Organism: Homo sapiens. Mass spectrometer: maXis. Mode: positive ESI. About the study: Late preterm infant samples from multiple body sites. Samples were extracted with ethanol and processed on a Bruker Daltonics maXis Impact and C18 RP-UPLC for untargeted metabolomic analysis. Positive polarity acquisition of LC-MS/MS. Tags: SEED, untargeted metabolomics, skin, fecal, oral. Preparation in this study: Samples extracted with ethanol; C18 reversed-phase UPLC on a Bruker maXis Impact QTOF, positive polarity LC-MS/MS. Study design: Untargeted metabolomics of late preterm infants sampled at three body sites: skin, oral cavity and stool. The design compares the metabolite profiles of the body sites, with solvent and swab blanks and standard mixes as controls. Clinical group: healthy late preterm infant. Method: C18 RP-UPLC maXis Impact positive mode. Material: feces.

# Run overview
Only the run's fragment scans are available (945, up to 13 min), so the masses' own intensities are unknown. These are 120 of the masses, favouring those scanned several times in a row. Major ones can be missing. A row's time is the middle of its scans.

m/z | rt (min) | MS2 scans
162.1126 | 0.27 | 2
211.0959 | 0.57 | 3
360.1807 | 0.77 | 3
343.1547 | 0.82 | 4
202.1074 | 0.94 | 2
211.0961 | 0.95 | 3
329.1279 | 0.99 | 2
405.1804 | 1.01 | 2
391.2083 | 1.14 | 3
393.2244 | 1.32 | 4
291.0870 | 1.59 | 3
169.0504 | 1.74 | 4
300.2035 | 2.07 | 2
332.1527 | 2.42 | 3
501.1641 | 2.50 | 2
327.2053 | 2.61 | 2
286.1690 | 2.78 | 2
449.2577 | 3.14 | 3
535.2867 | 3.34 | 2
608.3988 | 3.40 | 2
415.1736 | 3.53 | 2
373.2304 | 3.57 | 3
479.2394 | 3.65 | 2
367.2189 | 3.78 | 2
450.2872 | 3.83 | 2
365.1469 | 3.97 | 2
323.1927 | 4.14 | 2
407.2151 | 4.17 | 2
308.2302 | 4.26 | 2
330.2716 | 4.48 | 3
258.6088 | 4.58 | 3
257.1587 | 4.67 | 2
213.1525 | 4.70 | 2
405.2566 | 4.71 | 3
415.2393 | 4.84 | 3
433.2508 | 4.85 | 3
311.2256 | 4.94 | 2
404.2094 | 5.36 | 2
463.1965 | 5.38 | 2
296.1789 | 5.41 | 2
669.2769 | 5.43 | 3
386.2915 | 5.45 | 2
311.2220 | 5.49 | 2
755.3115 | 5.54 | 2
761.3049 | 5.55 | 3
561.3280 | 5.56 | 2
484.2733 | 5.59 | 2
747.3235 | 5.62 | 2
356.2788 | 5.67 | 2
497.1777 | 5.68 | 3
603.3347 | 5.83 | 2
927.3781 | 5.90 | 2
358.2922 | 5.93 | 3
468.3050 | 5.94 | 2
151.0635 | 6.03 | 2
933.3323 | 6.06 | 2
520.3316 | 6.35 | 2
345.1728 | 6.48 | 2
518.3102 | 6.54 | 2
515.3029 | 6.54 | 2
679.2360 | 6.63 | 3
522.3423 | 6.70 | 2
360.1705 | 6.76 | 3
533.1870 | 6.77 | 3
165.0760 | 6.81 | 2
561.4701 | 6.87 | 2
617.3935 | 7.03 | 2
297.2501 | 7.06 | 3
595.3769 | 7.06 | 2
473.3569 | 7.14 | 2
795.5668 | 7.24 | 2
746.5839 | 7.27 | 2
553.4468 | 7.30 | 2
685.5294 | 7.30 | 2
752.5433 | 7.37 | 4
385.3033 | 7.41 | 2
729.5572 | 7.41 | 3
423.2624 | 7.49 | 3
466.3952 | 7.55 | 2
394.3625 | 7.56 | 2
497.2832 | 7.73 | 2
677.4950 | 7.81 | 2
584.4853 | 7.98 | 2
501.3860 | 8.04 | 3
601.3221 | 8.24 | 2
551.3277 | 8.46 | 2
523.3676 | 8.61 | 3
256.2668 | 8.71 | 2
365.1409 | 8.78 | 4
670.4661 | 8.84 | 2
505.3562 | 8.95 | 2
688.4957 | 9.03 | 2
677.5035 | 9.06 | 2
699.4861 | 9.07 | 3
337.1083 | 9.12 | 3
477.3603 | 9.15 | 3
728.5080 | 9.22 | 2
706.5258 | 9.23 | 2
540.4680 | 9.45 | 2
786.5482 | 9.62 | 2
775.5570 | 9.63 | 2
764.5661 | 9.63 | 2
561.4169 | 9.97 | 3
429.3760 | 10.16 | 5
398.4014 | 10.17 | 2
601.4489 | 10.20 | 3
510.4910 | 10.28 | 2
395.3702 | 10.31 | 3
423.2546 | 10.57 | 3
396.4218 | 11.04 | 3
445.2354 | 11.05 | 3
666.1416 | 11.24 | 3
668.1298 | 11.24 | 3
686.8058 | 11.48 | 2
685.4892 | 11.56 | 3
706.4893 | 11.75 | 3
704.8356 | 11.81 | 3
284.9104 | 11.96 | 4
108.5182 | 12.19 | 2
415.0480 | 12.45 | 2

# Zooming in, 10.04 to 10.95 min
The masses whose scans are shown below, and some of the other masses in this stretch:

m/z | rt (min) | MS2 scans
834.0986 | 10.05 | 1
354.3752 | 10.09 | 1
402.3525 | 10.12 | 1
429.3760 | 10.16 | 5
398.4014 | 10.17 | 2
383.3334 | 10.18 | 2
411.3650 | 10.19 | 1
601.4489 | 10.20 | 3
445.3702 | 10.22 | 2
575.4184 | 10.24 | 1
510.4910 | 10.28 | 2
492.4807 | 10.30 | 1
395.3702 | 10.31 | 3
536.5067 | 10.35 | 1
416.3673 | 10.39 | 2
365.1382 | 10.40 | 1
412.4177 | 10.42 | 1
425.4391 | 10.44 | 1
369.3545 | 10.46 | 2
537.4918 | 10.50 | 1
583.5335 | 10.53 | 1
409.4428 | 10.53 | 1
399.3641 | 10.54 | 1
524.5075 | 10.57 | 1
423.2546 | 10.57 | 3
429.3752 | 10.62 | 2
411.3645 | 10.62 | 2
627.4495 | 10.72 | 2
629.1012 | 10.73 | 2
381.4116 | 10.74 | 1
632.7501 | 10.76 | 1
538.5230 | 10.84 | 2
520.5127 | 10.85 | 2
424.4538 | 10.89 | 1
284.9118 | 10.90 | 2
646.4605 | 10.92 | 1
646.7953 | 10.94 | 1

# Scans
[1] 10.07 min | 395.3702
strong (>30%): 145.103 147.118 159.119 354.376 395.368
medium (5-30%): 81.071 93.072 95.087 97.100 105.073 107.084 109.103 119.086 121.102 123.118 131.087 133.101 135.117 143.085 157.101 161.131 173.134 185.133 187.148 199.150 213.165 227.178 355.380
Best ion formula, uncertain: C29H47+. A better scan would help confirm this.
Structure candidates, most likely first: Ikshusterol, CCC(CCC(C)C1CCC2C3C(O)C=C4CC(O)CCC4(C)C3CCC12C)C(C)C as [M+H-2H2O]+ (0.13); Stigmast-4-ene-3,6-diol, CCC(CCC(C)C1CCC2C3CC(O)C4=CC(O)CCC4(C)C3CCC12C)C(C)C as [M+H-2H2O]+ (0.03); CCC(CCC(C)C1CCC2C3C=CC4=CC=CCC4(C)C3CCC12C)C(C)C as [M+H]+ (0.03); not listed (0.81)
Peak formulas, by exact mass: 81.071: C6H9+; 93.072: C7H9+; 95.087: C7H11+; 97.100: C7H13+; 109.103: C8H13+; 119.086: C9H11+; 121.102: C9H13+; 123.118: C9H15+; 131.087: C10H11+; 133.101: C10H13+; 135.117: C10H15+; 143.085: C11H11+; 145.103: C11H13+; 147.118: C11H15+; 157.101: C12H13+; 159.119: C12H15+; 173.134: C13H17+; 185.133: C14H17+; 187.148: C14H19+; 199.150: C15H19+ loss of C14H28; 213.165: C16H21+ loss of C13H26; 227.178: C17H23+ loss of C12H24

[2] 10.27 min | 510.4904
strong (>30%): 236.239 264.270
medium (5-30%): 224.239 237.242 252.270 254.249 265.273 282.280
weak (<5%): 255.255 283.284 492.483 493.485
A weak lead: Cer 32:1;O2, C32H63NO3, [M+H]+.
Peak formulas, by exact mass: 224.239: C15H30N+; 236.239: C16H30N+; 252.270: C17H34N+; 254.249: C16H32NO+; 264.270: C18H34N+; 282.280: C18H36NO+; 492.483: C32H62NO2+ loss of H2O

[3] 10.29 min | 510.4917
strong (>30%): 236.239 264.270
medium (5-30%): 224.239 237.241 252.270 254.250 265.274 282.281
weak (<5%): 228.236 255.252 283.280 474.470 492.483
A weak lead: Cer 32:1;O2, C32H63NO3, [M+H]+.
Peak formulas, by exact mass: 224.239: C15H30N+; 236.239: C16H30N+; 252.270: C17H34N+; 254.250: C16H32NO+; 264.270: C18H34N+; 282.281: C18H36NO+; 492.483: C32H62NO2+ loss of H2O

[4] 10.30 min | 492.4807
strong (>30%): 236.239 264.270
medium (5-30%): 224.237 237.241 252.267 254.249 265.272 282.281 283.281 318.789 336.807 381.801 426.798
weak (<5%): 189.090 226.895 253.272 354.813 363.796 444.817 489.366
Comes out with scan 2, and together they fit one molecule, C32H63NO3, as [M+H]+ there and [M+H-H2O]+ here. A weak lead: Cer 32:1;O2, C32H63NO3, [M+H-H2O]+.
Peak formulas, by exact mass: 224.237: C15H30N+; 236.239: C16H30N+; 252.267: C17H34N+; 254.249: C16H32NO+; 264.270: C18H34N+; 282.281: C18H36NO+

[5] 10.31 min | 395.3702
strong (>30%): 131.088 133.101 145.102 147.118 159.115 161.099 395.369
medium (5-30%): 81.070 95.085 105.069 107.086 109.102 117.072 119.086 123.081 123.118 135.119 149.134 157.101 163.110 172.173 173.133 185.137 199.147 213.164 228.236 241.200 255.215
C29H47+; most likely C29H50O2 as [M+H-2H2O]+. No structure assigned. A better scan would help confirm this.
Peak formulas, by exact mass: 81.070: C6H9+; 95.085: C7H11+; 105.069: C8H9+; 107.086: C8H11+; 109.102: C8H13+; 117.072: C9H9+; 119.086: C9H11+; 123.118: C9H15+; 131.088: C10H11+; 133.101: C10H13+; 135.119: C10H15+; 145.102: C11H13+; 147.118: C11H15+; 149.134: C11H17+; 157.101: C12H13+; 173.133: C13H17+; 199.147: C15H19+ loss of C14H28; 213.164: C16H21+ loss of C13H26; 255.215: C19H27+ loss of C10H20; 395.369: C29H47+ (precursor)

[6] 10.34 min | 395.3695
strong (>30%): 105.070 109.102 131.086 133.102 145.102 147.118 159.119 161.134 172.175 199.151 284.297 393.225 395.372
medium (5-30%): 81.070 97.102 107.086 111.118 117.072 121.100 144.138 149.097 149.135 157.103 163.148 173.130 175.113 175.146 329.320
C29H47+; most likely C29H50O2 as [M+H-2H2O]+. No structure assigned.
Peak formulas, by exact mass: 81.070: C6H9+; 97.102: C7H13+; 105.070: C8H9+; 107.086: C8H11+; 109.102: C8H13+; 111.118: C8H15+; 117.072: C9H9+; 121.100: C9H13+; 131.086: C10H11+; 133.102: C10H13+; 145.102: C11H13+; 147.118: C11H15+; 157.103: C12H13+; 159.119: C12H15+; 161.134: C12H17+; 163.148: C12H19+; 199.151: C15H19+ loss of C14H28; 329.320: C24H41+ loss of C5H6; 395.372: C29H47+ (precursor)

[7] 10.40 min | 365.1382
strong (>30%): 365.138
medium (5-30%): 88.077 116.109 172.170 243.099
Best ion formula, uncertain: C20H22NaO5+. A better scan would help confirm this.

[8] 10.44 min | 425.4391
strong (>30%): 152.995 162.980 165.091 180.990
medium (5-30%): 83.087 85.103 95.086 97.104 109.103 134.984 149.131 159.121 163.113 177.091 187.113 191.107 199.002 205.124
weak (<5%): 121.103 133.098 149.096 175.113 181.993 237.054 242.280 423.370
C28H57O2+; most likely C28H56O2 as [M+H]+. No structure assigned. Some main peaks are unassigned, so the spectrum may be mixed.

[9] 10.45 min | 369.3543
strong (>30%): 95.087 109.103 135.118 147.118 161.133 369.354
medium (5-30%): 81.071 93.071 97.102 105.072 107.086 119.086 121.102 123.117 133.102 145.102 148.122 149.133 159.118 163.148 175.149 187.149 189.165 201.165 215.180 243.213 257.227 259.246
C27H45+; most likely C27H48O2 as [M+H-2H2O]+. No structure assigned. A better scan would help confirm this.
Structure candidates for C27H48O2 [M+H-2H2O]+, most likely first: 5-beta-cholestan-3-beta,6-beta-diol, CC(C)CCCC(C)C1CCC2C3CC(O)C4CC(O)CCC4(C)C3CCC12C (0.10); CC(C)CCCC(C)C1CCC2C3CCC4CC(O)CC(O)C4(C)C3CCC12C (0.05); 5beta-cholestane-3alpha,7alpha-diol, CC(C)CCCC(C)C1CCC2C3C(O)CC4CC(O)CCC4(C)C3CCC12C (0.04); 5alpha-Hydroxycholesterol, CC(C)CCCC(C)C1CCC2C3CCC4(O)CC(O)CCC4(C)C3CCC12C (0.04); not listed (0.77)
Peak formulas, by exact mass: 81.071: C6H9+; 93.071: C7H9+; 95.087: C7H11+; 97.102: C7H13+; 105.072: C8H9+; 107.086: C8H11+; 109.103: C8H13+; 119.086: C9H11+; 121.102: C9H13+; 123.117: C9H15+; 133.102: C10H13+; 135.118: C10H15+; 145.102: C11H13+; 147.118: C11H15+; 149.133: C11H17+; 159.118: C12H15+; 161.133: C12H17+; 163.148: C12H19+; 175.149: C13H19+ loss of C14H26; 187.149: C14H19+ loss of C13H26; 189.165: C14H21+ loss of C13H24; 201.165: C15H21+ loss of C12H24; 215.180: C16H23+ loss of C11H22; 243.213: C18H27+ loss of C9H18; 257.227: C19H29+ loss of C8H16; 259.246: C19H31+ loss of C8H14; 369.354: C27H45+ (precursor)

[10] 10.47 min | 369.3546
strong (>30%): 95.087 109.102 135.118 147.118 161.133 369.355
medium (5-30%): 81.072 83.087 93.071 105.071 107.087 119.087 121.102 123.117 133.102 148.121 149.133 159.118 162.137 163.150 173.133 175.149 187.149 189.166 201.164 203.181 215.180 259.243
C27H45+; most likely C27H48O2 as [M+H-2H2O]+. No structure assigned. Likely class: Steroids and steroid derivatives. A better scan would help confirm this.
Structure candidates for C27H48O2 [M+H-2H2O]+, most likely first: 5-beta-cholestan-3-beta,6-beta-diol, CC(C)CCCC(C)C1CCC2C3CC(O)C4CC(O)CCC4(C)C3CCC12C (0.10); CC(C)CCCC(C)C1CCC2C3CCC4CC(O)CC(O)C4(C)C3CCC12C (0.05); 5beta-cholestane-3alpha,7alpha-diol, CC(C)CCCC(C)C1CCC2C3C(O)CC4CC(O)CCC4(C)C3CCC12C (0.04); 5alpha-Hydroxycholesterol, CC(C)CCCC(C)C1CCC2C3CCC4(O)CC(O)CCC4(C)C3CCC12C (0.04); not listed (0.77)
Peak formulas, by exact mass: 81.072: C6H9+; 83.087: C6H11+; 93.071: C7H9+; 95.087: C7H11+; 105.071: C8H9+; 107.087: C8H11+; 109.102: C8H13+; 119.087: C9H11+; 121.102: C9H13+; 123.117: C9H15+; 133.102: C10H13+; 135.118: C10H15+; 147.118: C11H15+; 149.133: C11H17+; 159.118: C12H15+; 161.133: C12H17+; 163.150: C12H19+; 173.133: C13H17+ loss of C14H28; 175.149: C13H19+ loss of C14H26; 187.149: C14H19+ loss of C13H26; 189.166: C14H21+ loss of C13H24; 201.164: C15H21+ loss of C12H24; 203.181: C15H23+ loss of C12H22; 215.180: C16H23+ loss of C11H22; 259.243: C19H31+ loss of C8H14; 369.355: C27H45+ (precursor)

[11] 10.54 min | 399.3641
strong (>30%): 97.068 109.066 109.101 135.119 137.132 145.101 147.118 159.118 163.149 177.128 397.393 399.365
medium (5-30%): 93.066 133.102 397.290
Best ion formula, uncertain: C28H47O+. Likely class: Steroids and steroid derivatives.
Structure candidates for C28H46O [M+H]+, most likely first: 24-Methylenecholesterol, C=C(CCC(C)C1CCC2C3CC=C4CC(O)CCC4(C)C3CCC12C)C(C)C (0.14); CC(C)CCCC(C)C1CCC2C3C(C)CC4=CC(=O)CCC4(C)C3CCC12C (0.08); CCC(C)CCCC(C)C1CCC2C3CCC4=CC(=O)CCC4(C)C3CCC12C (0.06); CC(CCC1CC1(C)C)C1CCC2C3CC=C4CC(O)CCC4(C)C3CCC12C (0.05); C=C1CC(O)CC2=CCC3C(CCC4(C)C(C(C)CCCC(C)C)CCC34)C12C (0.04); not listed (0.63)
Peak formulas, by exact mass: 109.066: C7H9O+; 109.101: C8H13+; 133.102: C10H13+; 135.119: C10H15+; 137.132: C10H17+; 145.101: C11H13+; 147.118: C11H15+; 159.118: C12H15+; 163.149: C12H19+; 177.128: C12H17O+; 399.365: C28H47O+ (precursor)

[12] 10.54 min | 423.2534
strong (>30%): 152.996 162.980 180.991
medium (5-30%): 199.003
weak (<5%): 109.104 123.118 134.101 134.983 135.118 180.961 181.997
C20H40O7P+; most likely C20H39O7P as [M+H]+. No structure assigned. A better scan would help confirm this.
Structure candidates for C20H39O7P [M+H]+, most likely first: dibutyl 2-dibutoxyphosphorylbutanedioate, CCCCOC(=O)CC(C(=O)OCCCC)P(=O)(OCCCC)OCCCC (0.26); (1,4-dioctoxy-1,4-dioxobutan-2-yl)phosphonic acid, CCCCCCCCOC(=O)CC(C(=O)OCCCCCCCC)P(=O)(O)O (0.10); not listed (0.64)
Peak formulas, by exact mass: 135.118: C10H15+; 152.996: C3H6O5P+; 162.980: C4H4O5P+; 180.991: C4H6O6P+

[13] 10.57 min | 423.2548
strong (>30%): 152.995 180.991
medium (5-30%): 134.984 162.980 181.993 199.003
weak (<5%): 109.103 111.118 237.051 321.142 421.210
Tentatively dibutyl 2-dibutoxyphosphorylbutanedioate, CCCCOC(=O)CC(C(=O)OCCCC)P(=O)(OCCCC)OCCCC (C20H39O7P, [M+H]+). A better scan would help confirm this.
Structure candidates for C20H39O7P [M+H]+, most likely first: dibutyl 2-dibutoxyphosphorylbutanedioate, CCCCOC(=O)CC(C(=O)OCCCC)P(=O)(OCCCC)OCCCC (0.56); not listed (0.44)
Peak formulas, by exact mass: 109.103: C8H13+; 111.118: C8H15+; 134.984: C3H4O4P+; 152.995: C3H6O5P+; 162.980: C4H4O5P+; 180.991: C4H6O6P+

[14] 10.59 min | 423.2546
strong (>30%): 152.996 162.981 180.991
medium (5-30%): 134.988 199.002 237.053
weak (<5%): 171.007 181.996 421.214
Tentatively dibutyl 2-dibutoxyphosphorylbutanedioate, CCCCOC(=O)CC(C(=O)OCCCC)P(=O)(OCCCC)OCCCC (C20H39O7P, [M+H]+). A better scan would help confirm this.
Structure candidates for C20H39O7P [M+H]+, most likely first: dibutyl 2-dibutoxyphosphorylbutanedioate, CCCCOC(=O)CC(C(=O)OCCCC)P(=O)(OCCCC)OCCCC (0.56); not listed (0.44)
Peak formulas, by exact mass: 152.996: C3H6O5P+; 162.981: C4H4O5P+; 180.991: C4H6O6P+; 237.053: C8H14O6P+ loss of C12H26O

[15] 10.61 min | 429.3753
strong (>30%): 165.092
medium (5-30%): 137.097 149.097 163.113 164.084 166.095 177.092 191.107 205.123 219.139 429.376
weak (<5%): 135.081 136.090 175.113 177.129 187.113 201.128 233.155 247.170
C29H49O2+; most likely C29H48O2 as [M+H]+. No structure assigned.
Peak formulas, by exact mass: 137.097: C9H13O+; 149.097: C10H13O+; 163.113: C11H15O+; 165.092: C10H13O2+; 175.113: C12H15O+; 177.092: C11H13O2+; 191.107: C12H15O2+; 205.123: C13H17O2+; 219.139: C14H19O2+; 429.376: C29H49O2+ (precursor)

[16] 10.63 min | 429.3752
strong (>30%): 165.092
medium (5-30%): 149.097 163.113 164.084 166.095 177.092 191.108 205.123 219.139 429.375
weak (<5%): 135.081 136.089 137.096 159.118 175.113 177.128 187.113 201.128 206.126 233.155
C29H49O2+; most likely C29H48O2 as [M+H]+. No structure assigned.
Peak formulas, by exact mass: 137.096: C9H13O+; 149.097: C10H13O+; 163.113: C11H15O+; 165.092: C10H13O2+; 177.092: C11H13O2+; 191.108: C12H15O2+; 205.123: C13H17O2+; 219.139: C14H19O2+; 429.375: C29H49O2+ (precursor)

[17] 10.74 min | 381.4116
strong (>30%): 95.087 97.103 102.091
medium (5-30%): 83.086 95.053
Best ion formula, uncertain: C26H53O+. A better scan would help confirm this.
Peak formulas, by exact mass: 83.086: C6H11+; 95.087: C7H11+; 97.103: C7H13+

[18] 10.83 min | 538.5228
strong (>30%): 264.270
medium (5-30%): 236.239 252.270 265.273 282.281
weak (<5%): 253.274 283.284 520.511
A weak lead: Cer 34:1;O2, C34H67NO3, [M+H]+. A better scan would help confirm this.
Peak formulas, by exact mass: 236.239: C16H30N+; 252.270: C17H34N+; 264.270: C18H34N+; 282.281: C18H36NO+

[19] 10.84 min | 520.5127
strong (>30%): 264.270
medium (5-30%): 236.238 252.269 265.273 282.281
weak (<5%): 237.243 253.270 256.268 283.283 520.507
Appears at about the same time as scan 18, and together they fit one molecule, C34H67NO3, as [M+H]+ there and [M+H-H2O]+ here. Likely the lipid Cer 34:1;O2 (C34H67NO3, [M+H-H2O]+).
Peak formulas, by exact mass: 236.238: C16H30N+; 252.269: C17H34N+; 264.270: C18H34N+; 282.281: C18H36NO+; 520.507: C34H66NO2+ (precursor)

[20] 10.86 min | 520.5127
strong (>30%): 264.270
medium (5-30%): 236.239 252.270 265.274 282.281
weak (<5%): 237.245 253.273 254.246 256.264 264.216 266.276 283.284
Comes out with scan 18, and together they fit one molecule, C34H67NO3, as [M+H]+ there and [M+H-H2O]+ here. Likely the lipid Cer 34:1;O2 (C34H67NO3, [M+H-H2O]+).
Peak formulas, by exact mass: 236.239: C16H30N+; 252.270: C17H34N+; 264.270: C18H34N+; 282.281: C18H36NO+

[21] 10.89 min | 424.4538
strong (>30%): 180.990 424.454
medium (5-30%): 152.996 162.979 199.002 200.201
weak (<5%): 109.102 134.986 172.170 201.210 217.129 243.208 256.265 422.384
Ion formula C28H58NO+; adduct and structure open. A better scan would help confirm this.

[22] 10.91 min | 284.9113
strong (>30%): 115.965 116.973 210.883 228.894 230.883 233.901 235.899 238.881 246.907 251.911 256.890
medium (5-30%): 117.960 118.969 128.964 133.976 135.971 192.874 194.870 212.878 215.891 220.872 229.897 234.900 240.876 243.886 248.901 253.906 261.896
Reads as inorganic or metal-containing ion.

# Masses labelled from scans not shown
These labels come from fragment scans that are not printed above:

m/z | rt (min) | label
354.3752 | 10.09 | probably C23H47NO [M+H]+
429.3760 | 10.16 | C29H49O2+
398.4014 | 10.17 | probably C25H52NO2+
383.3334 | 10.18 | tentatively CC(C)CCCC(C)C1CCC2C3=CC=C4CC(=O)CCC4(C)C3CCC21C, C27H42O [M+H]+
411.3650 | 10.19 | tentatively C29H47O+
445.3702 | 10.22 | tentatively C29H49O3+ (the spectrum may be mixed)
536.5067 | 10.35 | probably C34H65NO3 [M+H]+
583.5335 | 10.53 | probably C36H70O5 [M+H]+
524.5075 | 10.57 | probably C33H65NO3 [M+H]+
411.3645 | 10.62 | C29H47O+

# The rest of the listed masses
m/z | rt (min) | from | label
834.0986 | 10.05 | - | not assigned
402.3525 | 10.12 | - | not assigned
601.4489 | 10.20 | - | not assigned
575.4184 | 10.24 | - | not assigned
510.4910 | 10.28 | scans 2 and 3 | tentatively Cer 32:1;O2, C32H63NO3 [M+H]+
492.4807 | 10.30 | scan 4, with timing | probably [M+H-H2O]+ of the molecule that gives 510.4910 (tentatively Cer 32:1;O2)
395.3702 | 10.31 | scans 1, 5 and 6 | probably C29H50O2 [M+H-2H2O]+
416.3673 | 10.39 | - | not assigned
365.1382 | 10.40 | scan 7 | tentatively C20H22NaO5+
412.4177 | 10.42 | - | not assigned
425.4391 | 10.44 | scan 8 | probably C28H56O2 [M+H]+ (the spectrum may be mixed)
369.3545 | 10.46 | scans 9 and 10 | probably C27H48O2 [M+H-2H2O]+
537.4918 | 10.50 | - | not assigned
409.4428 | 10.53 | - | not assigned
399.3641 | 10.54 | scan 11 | tentatively C28H47O+
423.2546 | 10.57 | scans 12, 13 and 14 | tentatively dibutyl 2-dibutoxyphosphorylbutanedioate, C20H39O7P [M+H]+, usually a lab contaminant
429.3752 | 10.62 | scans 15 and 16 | probably C29H48O2 [M+H]+
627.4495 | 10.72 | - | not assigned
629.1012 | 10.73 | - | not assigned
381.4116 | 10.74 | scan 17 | tentatively C26H53O+
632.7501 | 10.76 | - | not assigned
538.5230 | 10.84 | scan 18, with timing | probably [M+H]+ of the molecule that gives 520.5127 (likely Cer 34:1;O2)
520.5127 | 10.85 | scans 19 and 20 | likely Cer 34:1;O2, C34H67NO3 [M+H-H2O]+
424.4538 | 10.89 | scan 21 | probably C28H58NO+
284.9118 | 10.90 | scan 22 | probably an inorganic or metal-containing ion
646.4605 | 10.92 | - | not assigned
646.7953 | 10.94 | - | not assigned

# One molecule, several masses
- At 10.28 min, 2 masses probably come from one molecule, tentatively Cer 32:1;O2 (C32H63NO3): 510.4910 [M+H]+ and 492.4807 [M+H-H2O]+.
- At 10.85 min, 2 masses probably come from one molecule, likely Cer 34:1;O2 (C34H67NO3): 520.5127 [M+H-H2O]+ and 538.5230 [M+H]+.